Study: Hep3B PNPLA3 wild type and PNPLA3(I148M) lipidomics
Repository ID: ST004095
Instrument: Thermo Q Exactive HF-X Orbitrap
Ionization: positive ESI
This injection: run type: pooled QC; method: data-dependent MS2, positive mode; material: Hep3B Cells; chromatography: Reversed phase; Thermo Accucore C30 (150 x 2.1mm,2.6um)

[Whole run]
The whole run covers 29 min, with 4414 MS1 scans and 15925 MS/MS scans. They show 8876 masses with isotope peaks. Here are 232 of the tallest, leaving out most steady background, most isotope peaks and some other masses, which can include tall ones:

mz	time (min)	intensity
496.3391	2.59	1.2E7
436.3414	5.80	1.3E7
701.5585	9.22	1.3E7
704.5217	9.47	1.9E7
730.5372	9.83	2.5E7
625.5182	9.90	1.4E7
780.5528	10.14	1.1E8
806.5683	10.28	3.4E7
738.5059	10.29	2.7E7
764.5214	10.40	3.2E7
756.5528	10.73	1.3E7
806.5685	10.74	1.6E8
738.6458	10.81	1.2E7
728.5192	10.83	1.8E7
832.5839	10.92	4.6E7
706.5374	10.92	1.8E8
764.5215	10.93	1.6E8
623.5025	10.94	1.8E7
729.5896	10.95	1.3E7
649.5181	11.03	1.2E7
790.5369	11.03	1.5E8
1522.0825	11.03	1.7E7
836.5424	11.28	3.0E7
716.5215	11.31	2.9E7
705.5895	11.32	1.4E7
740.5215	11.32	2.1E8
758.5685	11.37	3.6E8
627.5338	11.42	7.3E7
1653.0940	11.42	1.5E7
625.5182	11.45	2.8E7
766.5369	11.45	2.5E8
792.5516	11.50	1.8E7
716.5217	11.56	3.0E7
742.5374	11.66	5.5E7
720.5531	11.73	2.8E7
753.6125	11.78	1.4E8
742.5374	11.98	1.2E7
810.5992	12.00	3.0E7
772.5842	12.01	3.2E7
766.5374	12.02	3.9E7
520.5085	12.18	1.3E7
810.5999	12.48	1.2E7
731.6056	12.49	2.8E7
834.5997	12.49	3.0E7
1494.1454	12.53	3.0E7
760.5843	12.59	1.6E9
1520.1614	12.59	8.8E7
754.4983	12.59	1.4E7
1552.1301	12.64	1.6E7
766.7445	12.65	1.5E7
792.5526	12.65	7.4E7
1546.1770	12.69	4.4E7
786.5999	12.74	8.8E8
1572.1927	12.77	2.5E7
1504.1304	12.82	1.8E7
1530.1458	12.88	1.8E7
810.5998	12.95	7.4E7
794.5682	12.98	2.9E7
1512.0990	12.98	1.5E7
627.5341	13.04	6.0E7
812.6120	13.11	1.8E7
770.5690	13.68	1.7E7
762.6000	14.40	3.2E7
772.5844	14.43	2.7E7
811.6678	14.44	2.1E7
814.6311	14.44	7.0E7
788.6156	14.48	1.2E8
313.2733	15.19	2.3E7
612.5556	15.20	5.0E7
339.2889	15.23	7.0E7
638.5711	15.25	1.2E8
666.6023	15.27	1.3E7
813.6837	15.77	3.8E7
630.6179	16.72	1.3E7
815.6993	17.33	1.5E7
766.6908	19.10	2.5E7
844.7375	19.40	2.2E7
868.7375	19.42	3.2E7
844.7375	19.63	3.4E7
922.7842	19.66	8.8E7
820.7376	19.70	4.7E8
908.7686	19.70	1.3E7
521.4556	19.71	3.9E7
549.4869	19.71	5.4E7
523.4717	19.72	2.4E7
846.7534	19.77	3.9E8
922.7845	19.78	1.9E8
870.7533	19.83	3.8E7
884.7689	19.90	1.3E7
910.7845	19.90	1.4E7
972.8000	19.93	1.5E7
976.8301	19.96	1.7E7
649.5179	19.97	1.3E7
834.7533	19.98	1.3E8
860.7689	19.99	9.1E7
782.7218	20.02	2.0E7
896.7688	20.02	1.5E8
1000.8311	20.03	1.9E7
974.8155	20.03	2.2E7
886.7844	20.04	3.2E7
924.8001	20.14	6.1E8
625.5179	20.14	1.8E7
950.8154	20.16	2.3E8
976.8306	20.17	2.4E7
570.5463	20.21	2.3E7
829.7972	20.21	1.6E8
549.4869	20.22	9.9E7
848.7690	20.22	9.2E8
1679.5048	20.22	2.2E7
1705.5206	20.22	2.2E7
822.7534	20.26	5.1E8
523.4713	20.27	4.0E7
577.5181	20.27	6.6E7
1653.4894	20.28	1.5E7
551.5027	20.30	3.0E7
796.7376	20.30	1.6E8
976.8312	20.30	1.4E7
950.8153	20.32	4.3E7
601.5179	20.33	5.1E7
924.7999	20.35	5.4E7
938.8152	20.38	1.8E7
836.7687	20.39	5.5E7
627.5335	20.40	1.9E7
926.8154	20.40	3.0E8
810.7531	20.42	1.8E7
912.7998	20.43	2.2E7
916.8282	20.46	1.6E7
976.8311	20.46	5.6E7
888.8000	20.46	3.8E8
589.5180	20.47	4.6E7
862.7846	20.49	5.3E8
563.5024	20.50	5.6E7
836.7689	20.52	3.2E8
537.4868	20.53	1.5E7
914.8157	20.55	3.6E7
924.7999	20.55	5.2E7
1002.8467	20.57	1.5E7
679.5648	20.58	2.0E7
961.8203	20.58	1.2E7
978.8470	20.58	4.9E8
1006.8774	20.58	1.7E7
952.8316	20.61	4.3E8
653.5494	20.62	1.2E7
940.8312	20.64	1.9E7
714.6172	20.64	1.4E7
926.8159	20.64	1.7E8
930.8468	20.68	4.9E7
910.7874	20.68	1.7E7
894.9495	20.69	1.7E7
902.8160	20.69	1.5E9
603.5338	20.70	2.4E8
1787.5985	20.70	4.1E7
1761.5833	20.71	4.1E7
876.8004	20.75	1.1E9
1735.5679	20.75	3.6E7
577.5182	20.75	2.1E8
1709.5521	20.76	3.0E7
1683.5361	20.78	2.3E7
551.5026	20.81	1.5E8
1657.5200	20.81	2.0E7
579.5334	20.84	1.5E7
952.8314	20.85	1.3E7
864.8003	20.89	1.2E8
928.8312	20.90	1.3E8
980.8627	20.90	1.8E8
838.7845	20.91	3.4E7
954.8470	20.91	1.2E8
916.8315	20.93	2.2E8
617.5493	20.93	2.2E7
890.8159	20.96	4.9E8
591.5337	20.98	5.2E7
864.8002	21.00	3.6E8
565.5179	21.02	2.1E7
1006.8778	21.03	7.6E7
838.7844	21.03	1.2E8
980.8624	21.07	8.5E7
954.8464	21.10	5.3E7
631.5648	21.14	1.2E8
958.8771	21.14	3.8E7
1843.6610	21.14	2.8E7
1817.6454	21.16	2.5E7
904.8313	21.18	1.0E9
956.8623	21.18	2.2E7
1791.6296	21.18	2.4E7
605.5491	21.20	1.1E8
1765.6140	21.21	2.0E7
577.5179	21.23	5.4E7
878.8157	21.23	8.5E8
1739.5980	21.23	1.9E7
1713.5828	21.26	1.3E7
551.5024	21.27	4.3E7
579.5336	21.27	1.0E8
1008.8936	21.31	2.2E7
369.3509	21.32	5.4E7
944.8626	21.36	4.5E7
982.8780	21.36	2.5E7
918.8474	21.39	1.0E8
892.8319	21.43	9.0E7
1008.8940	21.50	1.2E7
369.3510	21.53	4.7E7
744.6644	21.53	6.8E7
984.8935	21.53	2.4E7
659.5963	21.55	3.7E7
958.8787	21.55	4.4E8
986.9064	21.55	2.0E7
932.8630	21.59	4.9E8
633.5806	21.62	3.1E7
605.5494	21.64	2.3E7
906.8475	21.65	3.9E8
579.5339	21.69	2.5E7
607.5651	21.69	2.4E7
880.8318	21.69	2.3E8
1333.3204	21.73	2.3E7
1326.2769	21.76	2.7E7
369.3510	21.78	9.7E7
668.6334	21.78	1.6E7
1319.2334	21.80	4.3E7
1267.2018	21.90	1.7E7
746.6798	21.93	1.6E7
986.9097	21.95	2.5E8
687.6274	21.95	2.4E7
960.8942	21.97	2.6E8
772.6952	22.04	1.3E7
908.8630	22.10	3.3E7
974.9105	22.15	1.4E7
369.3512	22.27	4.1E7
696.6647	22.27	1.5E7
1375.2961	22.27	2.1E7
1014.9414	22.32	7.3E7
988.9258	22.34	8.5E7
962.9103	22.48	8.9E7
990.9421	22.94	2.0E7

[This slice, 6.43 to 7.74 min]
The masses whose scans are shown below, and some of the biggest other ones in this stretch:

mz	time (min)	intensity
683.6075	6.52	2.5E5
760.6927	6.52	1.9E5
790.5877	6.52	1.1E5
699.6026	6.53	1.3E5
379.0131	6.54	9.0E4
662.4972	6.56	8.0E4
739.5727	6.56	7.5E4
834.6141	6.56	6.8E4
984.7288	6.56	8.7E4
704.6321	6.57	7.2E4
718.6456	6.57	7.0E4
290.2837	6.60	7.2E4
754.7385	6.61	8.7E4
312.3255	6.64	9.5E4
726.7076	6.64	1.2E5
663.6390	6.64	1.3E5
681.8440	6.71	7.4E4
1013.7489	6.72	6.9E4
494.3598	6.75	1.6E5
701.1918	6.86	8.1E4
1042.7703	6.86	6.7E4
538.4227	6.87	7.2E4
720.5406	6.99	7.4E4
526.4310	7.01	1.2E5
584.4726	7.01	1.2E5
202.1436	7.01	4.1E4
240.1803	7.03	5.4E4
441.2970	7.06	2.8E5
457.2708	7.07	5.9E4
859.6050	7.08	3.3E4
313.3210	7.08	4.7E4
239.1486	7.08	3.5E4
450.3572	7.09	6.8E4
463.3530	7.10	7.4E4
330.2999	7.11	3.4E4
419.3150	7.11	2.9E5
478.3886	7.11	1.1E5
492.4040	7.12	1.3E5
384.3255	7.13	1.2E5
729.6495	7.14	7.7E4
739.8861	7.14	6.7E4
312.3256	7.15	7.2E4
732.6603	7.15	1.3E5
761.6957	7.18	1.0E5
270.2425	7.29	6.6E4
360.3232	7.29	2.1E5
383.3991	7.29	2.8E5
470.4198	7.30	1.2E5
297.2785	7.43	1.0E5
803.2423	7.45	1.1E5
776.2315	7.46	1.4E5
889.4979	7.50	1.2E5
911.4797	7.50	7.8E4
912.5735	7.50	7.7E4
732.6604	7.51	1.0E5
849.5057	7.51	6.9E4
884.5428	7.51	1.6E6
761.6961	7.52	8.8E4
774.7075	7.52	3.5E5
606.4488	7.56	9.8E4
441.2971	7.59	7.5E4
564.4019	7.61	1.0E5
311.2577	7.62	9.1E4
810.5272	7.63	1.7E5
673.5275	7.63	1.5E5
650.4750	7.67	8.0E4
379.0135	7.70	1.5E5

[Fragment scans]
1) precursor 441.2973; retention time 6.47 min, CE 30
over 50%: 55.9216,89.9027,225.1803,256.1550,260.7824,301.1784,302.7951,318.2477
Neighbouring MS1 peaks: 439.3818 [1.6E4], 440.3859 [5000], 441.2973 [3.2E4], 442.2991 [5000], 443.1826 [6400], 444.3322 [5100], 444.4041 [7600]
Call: Ion formula probably C26H42NaO4+. Another ion of the same compound would help confirm this. Much of the strong signal is not assigned to this ion.

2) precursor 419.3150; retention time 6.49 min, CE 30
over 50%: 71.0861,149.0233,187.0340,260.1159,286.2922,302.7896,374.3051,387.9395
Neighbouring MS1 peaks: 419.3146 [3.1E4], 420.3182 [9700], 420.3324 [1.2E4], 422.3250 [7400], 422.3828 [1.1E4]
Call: Comes out with scan 1, and together they fit one molecule, C26H42O4, as [M+Na]+ there and [M+H]+ here. Tentatively Diisononyl phthalate, CC(C)CCCCCCOC(=O)c1ccccc1C(=O)OCCCCCCC(C)C or a related isomer (C26H42O4, [M+H]+). Much of the strong signal is not assigned to this ion.

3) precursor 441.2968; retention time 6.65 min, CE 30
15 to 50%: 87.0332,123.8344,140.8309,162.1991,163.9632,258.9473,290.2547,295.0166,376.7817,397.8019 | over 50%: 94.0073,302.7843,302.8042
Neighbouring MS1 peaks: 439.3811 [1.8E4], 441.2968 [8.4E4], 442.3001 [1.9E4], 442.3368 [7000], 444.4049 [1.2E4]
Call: Elutes with scan 2, and together they fit one molecule, C26H42O4, as [M+H]+ there and [M+Na]+ here. So this ion is probably C26H42NaO4+.

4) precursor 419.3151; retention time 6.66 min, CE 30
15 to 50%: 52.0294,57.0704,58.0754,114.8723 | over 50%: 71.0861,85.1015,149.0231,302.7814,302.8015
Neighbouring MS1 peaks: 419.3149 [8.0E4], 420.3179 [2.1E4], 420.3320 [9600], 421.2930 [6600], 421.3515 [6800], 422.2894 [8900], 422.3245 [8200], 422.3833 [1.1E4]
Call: Comes out with scan 1, and the two masses fit one molecule, C26H42O4, as [M+Na]+ there and [M+H]+ here. Tentatively Diisononyl phthalate, CC(C)CCCCCCOC(=O)c1ccccc1C(=O)OCCCCCCC(C)C or a related isomer (C26H42O4, [M+H]+). Likely class: Benzene and substituted derivatives.
Peak assignments:
- 57.0704 = C4H9+
- 71.0861 = C5H11+
- 85.1015 = C6H13+
- 149.0231 = C8H5O3+

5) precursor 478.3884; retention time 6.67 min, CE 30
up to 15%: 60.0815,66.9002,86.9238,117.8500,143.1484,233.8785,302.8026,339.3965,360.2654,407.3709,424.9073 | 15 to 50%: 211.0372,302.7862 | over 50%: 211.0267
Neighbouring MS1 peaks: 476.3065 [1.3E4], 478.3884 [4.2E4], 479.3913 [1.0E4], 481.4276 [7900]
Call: Ion formula probably C29H52NO4+.

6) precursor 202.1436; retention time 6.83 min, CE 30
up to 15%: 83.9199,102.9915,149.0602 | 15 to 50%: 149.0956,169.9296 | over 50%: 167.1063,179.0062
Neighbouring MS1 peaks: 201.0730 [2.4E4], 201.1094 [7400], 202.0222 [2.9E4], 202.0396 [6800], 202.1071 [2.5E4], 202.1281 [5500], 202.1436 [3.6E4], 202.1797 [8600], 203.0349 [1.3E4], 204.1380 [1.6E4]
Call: Ion formula probably C10H20NO3+. The call may need more than this one scan. The spectrum may be mixed.

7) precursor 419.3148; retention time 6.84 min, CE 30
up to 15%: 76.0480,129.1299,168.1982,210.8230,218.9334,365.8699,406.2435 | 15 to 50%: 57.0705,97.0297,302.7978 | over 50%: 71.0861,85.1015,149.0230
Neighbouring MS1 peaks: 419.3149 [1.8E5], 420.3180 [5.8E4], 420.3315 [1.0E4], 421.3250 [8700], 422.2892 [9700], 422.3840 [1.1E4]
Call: This mass peaks at the same time as that of scan 1, and together they fit one molecule, C26H42O4, as [M+Na]+ there and [M+H]+ here. That would make the ion C26H43O4+.
Peak assignments:
- 57.0705 = C4H9+
- 71.0861 = C5H11+
- 85.1015 = C6H13+
- 149.0230 = C8H5O3+

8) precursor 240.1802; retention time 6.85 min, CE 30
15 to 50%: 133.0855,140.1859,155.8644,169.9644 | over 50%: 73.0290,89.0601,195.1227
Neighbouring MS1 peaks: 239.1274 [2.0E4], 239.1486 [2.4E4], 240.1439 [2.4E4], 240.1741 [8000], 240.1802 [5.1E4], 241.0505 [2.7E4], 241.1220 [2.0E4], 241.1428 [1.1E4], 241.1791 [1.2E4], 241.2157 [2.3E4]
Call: Likely 3,6,9,12-Tetraoxatetradecan-1-ol, CCOCCOCCOCCOCCO (C10H22O5, [M+NH4]+). Likely class: Organooxygen compounds.
Candidates for C10H22O5 [M+NH4]+, with the chance of each:
- 3,6,9,12-Tetraoxatetradecan-1-ol, CCOCCOCCOCCOCCO: 73%
- not listed: 27%
Peak assignments:
- 73.0290 = C3H5O2+
- 89.0601 = C4H9O2+
- 195.1227 = C8H19O5+ loss of C2H7N

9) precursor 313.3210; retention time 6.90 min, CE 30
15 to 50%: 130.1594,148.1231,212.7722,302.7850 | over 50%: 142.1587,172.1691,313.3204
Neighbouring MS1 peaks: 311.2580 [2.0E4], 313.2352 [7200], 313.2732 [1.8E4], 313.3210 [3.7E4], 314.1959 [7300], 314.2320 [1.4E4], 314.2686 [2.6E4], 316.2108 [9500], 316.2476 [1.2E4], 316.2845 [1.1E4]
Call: Ion formula probably C19H41N2O+.
Candidates for C19H40N2O [M+H]+, with the chance of each:
- CCCCCN(CCCC)C(=O)CN(CCCC)CCCC (in silico): 13%
- not listed: 87%
Peak assignments:
- 130.1594 = C8H20N+
- 142.1587 = C9H20N+
- 172.1691 = C10H22NO+
- 313.3204 = C19H41N2O+ precursor

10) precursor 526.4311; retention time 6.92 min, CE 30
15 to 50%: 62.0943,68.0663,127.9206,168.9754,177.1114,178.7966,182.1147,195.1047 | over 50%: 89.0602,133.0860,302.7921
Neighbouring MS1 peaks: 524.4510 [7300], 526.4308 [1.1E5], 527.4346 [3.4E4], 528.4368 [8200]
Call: Ion formula probably C27H60NO8+. The call may need more than this one scan.

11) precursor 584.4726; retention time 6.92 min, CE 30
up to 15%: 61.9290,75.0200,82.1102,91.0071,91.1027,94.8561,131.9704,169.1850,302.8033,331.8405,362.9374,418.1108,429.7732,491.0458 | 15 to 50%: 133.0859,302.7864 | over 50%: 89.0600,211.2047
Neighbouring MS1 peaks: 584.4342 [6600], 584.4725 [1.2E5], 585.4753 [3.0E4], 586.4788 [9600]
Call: C30H66NO9+; most likely C30H62O9 as [M+NH4]+. No structure assigned.

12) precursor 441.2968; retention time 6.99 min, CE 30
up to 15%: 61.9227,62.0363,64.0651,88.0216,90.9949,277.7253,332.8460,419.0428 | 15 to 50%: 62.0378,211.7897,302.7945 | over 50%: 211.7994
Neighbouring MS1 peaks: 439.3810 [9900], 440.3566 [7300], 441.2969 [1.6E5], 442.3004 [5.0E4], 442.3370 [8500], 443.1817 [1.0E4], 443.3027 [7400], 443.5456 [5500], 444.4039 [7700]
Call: This mass peaks at the same time as that of scan 2, and the two masses fit one molecule, C26H42O4, as [M+H]+ there and [M+Na]+ here. That would make the ion C26H42NaO4+.

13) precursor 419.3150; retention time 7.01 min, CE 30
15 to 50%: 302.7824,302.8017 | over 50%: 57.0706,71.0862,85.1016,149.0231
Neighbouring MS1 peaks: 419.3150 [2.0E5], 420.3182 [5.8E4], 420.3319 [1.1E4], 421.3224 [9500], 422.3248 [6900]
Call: This mass peaks at the same time as that of scan 1, and together they fit one molecule, C26H42O4, as [M+Na]+ there and [M+H]+ here. That would make the ion C26H43O4+.
Peak assignments:
- 57.0706 = C4H9+
- 71.0862 = C5H11+
- 85.1016 = C6H13+
- 149.0231 = C8H5O3+

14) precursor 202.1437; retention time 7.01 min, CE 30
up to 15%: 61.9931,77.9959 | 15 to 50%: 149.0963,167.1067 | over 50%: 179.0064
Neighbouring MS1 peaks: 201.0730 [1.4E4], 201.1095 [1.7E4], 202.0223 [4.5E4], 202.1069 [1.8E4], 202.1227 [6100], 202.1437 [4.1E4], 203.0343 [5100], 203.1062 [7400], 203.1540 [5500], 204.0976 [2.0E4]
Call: Composition C10H20NO3+; not identified further. A better scan would help confirm this. Much of the strong signal is not assigned to this ion. The spectrum may be mixed.

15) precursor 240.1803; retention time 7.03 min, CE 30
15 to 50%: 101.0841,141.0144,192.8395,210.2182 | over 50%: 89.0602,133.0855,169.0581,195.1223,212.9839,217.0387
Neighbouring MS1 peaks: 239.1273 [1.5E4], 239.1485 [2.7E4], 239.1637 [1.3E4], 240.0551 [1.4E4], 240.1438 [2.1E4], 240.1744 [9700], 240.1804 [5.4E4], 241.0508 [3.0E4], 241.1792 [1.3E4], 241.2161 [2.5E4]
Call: Composition C10H26NO5+; not identified further. A better scan would help confirm this. Much of the strong signal is not assigned to this ion. The spectrum may be mixed.

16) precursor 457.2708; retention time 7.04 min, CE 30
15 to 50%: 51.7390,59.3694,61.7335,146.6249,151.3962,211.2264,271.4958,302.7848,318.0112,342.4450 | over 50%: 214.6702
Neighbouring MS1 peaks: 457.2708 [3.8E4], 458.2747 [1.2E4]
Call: This mass peaks at the same time as that of scan 2, and the two masses fit one molecule, C26H42O4, as [M+H]+ there and [M+K]+ here. The ion is then C26H42KO4+.

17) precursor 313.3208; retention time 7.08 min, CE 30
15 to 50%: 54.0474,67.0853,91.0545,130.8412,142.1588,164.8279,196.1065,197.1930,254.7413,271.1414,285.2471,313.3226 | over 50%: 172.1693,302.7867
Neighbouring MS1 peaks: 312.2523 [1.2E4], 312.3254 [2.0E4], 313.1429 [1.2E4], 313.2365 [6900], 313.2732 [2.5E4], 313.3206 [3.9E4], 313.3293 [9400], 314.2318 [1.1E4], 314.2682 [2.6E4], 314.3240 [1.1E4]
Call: Ion formula probably C19H41N2O+. The call may need more than this one scan. Much of the strong signal is not assigned to this ion. The spectrum may be mixed.

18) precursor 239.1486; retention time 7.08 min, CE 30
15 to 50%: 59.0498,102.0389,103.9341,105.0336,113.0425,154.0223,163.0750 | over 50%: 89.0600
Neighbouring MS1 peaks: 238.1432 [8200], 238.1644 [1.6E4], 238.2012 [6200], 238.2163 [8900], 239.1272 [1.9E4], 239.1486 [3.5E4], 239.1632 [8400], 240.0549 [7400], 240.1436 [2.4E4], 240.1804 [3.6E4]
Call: Ion formula probably C10H23O6+.
Candidates for C10H22O6 [M+H]+, with the chance of each:
- pentaethylene glycol, OCCOCCOCCOCCOCCO: 16%
- not listed: 84%
Peak assignments:
- 59.0498 = C3H7O+
- 89.0600 = C4H9O2+
- 105.0336 = C7H5O+

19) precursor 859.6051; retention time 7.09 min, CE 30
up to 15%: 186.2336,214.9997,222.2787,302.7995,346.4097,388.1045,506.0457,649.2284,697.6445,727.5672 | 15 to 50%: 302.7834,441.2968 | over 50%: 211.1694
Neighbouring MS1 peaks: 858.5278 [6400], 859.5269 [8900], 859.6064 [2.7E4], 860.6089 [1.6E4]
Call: This mass peaks at the same time as that of scan 2, and the two masses fit one molecule, C26H42O4, as [M+H]+ there and [2M+Na]+ here. So this ion is probably C52H84NaO8+.

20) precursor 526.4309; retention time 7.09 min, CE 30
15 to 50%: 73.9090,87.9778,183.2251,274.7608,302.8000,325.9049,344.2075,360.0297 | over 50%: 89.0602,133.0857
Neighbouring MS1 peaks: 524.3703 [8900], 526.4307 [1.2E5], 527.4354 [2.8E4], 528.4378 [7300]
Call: Ion formula probably C27H60NO8+.

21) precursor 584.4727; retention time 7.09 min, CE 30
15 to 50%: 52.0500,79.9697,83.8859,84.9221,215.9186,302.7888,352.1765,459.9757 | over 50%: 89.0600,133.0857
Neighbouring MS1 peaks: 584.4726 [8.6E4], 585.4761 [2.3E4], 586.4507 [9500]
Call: Ion formula probably C30H66NO9+. Much of the strong signal is not assigned to this ion.

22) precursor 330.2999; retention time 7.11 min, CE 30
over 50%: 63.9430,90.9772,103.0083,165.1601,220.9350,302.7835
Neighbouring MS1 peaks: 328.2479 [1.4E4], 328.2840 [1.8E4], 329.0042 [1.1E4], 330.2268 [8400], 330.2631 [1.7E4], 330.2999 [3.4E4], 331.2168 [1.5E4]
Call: Ion formula probably C19H40NO3+. Much of the strong signal is not assigned to this ion.

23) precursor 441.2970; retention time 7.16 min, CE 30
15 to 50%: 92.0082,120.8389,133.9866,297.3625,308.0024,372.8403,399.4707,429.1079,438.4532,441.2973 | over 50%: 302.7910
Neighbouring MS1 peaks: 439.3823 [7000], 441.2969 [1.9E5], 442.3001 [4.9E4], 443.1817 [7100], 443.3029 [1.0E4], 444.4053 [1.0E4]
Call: This mass peaks at the same time as that of scan 2, and the two masses fit one molecule, C26H42O4, as [M+H]+ there and [M+Na]+ here. So this ion is probably C26H42NaO4+.

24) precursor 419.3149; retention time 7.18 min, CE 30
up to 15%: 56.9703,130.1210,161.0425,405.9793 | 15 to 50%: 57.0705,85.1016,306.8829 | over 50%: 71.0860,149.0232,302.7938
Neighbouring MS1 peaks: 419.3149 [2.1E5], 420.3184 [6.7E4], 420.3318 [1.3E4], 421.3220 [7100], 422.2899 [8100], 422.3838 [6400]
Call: This mass peaks at the same time as that of scan 1, and together they fit one molecule, C26H42O4, as [M+Na]+ there and [M+H]+ here. That would make the ion C26H43O4+.
Peak assignments:
- 57.0705 = C4H9+
- 71.0860 = C5H11+
- 85.1016 = C6H13+
- 149.0232 = C8H5O3+

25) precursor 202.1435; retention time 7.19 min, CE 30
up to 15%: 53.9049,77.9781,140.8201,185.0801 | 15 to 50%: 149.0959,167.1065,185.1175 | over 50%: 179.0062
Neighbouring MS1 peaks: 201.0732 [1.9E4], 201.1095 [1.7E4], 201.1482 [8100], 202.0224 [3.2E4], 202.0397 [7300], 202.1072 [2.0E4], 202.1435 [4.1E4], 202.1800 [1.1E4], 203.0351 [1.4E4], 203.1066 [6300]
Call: C10H20NO3+; most likely C10H16O3 as [M+NH4]+. No structure assigned. Much of the strong signal is not assigned to this ion. The spectrum may be mixed.

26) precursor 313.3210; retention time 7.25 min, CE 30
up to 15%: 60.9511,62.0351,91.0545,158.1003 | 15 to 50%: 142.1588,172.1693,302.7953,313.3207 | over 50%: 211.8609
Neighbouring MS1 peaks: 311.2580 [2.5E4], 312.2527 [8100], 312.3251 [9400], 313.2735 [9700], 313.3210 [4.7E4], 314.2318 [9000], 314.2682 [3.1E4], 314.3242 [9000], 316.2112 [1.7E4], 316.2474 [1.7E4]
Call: Ion formula probably C19H41N2O+. The call may need more than this one scan. Much of the strong signal is not assigned to this ion.

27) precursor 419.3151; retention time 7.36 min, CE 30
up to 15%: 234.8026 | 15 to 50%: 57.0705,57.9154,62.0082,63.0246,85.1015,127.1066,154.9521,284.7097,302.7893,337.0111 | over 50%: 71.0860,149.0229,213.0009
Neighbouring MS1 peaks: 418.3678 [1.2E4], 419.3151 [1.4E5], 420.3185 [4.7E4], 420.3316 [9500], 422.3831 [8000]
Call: This mass peaks at the same time as that of scan 1, and together they fit one molecule, C26H42O4, as [M+Na]+ there and [M+H]+ here. That would make the ion C26H43O4+.

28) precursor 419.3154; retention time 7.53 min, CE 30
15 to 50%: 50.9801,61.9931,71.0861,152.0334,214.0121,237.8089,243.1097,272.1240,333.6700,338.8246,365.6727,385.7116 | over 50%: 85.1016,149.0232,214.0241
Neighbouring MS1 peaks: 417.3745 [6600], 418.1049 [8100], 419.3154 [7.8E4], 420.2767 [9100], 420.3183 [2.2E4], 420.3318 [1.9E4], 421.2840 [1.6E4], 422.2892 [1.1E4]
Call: This mass peaks at the same time as that of scan 1, and together they fit one molecule, C26H42O4, as [M+Na]+ there and [M+H]+ here. Tentatively Diisononyl phthalate, CC(C)CCCCCCOC(=O)c1ccccc1C(=O)OCCCCCCC(C)C or a related isomer (C26H42O4, [M+H]+). Much of the strong signal is not assigned to this ion.

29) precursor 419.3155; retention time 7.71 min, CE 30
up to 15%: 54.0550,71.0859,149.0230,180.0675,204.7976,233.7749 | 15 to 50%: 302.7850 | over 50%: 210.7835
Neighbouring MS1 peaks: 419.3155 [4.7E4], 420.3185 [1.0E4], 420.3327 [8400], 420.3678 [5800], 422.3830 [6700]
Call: This mass peaks at the same time as that of scan 1, and the two masses fit one molecule, C26H42O4, as [M+Na]+ there and [M+H]+ here. The ion is then C26H43O4+.

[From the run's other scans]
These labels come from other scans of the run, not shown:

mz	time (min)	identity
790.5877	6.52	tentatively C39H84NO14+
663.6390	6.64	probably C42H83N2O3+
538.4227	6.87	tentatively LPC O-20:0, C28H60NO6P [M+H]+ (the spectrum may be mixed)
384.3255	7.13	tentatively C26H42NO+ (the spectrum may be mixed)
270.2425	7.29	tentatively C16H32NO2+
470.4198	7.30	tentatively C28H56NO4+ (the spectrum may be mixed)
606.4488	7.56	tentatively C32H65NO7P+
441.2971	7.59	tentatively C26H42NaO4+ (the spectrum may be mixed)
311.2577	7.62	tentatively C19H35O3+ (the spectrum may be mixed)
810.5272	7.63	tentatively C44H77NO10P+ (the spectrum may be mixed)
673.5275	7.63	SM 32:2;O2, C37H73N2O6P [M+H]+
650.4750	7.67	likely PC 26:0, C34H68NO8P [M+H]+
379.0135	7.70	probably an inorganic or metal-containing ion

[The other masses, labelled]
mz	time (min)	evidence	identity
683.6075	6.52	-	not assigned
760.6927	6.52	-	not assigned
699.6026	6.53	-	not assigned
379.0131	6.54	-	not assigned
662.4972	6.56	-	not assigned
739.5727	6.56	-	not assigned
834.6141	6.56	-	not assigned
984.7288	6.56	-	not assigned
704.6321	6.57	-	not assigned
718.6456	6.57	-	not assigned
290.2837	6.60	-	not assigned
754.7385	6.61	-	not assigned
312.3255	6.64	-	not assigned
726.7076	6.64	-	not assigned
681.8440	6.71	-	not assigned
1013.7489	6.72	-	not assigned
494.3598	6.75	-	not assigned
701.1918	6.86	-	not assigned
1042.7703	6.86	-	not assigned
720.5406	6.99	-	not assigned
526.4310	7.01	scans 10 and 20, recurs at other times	tentatively C27H60NO8+ (perhaps background, or a peak's tail)
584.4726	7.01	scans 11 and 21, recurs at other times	probably C30H62O9 [M+NH4]+ (perhaps background, or a peak's tail)
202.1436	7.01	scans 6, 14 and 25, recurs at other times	probably C10H16O3 [M+NH4]+ (the spectrum may be mixed) (perhaps background, or a peak's tail)
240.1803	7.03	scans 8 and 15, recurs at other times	likely 3,6,9,12-Tetraoxatetradecan-1-ol, C10H22O5 [M+NH4]+, usually a lab contaminant (perhaps background, or a peak's tail)
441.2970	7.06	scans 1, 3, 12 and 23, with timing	probably [M+Na]+ of the molecule that gives 419.3150 (tentatively Diisononyl phthalate or an isomer), usually a lab contaminant
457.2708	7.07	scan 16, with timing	probably [M+K]+ of the molecule that gives 419.3150 (tentatively Diisononyl phthalate or an isomer), usually a lab contaminant
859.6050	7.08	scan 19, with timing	probably [2M+Na]+ of the molecule that gives 419.3150 (tentatively Diisononyl phthalate or an isomer), usually a lab contaminant
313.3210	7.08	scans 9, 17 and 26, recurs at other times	tentatively C19H41N2O+ (perhaps background, or a peak's tail)
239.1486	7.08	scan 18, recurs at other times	tentatively C10H23O6+ (perhaps background, or a peak's tail)
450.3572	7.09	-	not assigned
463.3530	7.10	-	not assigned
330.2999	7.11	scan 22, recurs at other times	tentatively C19H40NO3+ (the spectrum may be mixed) (perhaps background, or a peak's tail)
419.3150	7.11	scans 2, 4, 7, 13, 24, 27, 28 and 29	tentatively Diisononyl phthalate or an isomer, C26H42O4 [M+H]+ (the spectrum may be mixed), usually a lab contaminant
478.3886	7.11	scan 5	tentatively C29H52NO4+
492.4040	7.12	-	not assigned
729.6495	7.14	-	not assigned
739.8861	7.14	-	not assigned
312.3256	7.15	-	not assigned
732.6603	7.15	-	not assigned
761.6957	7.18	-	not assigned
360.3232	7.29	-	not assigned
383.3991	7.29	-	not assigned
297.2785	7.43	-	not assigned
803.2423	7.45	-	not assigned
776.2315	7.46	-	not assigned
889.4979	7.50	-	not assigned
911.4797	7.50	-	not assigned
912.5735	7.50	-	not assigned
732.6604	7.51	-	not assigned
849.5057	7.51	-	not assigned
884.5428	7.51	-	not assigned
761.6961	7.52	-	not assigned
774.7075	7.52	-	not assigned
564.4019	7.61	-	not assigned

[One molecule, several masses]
- At 7.11 min, 4 masses probably come from one molecule, tentatively Diisononyl phthalate or an isomer (C26H42O4), usually a lab contaminant: 419.3150 [M+H]+, 441.2970 [M+Na]+, 457.2708 [M+K]+ and 859.6050 [2M+Na]+.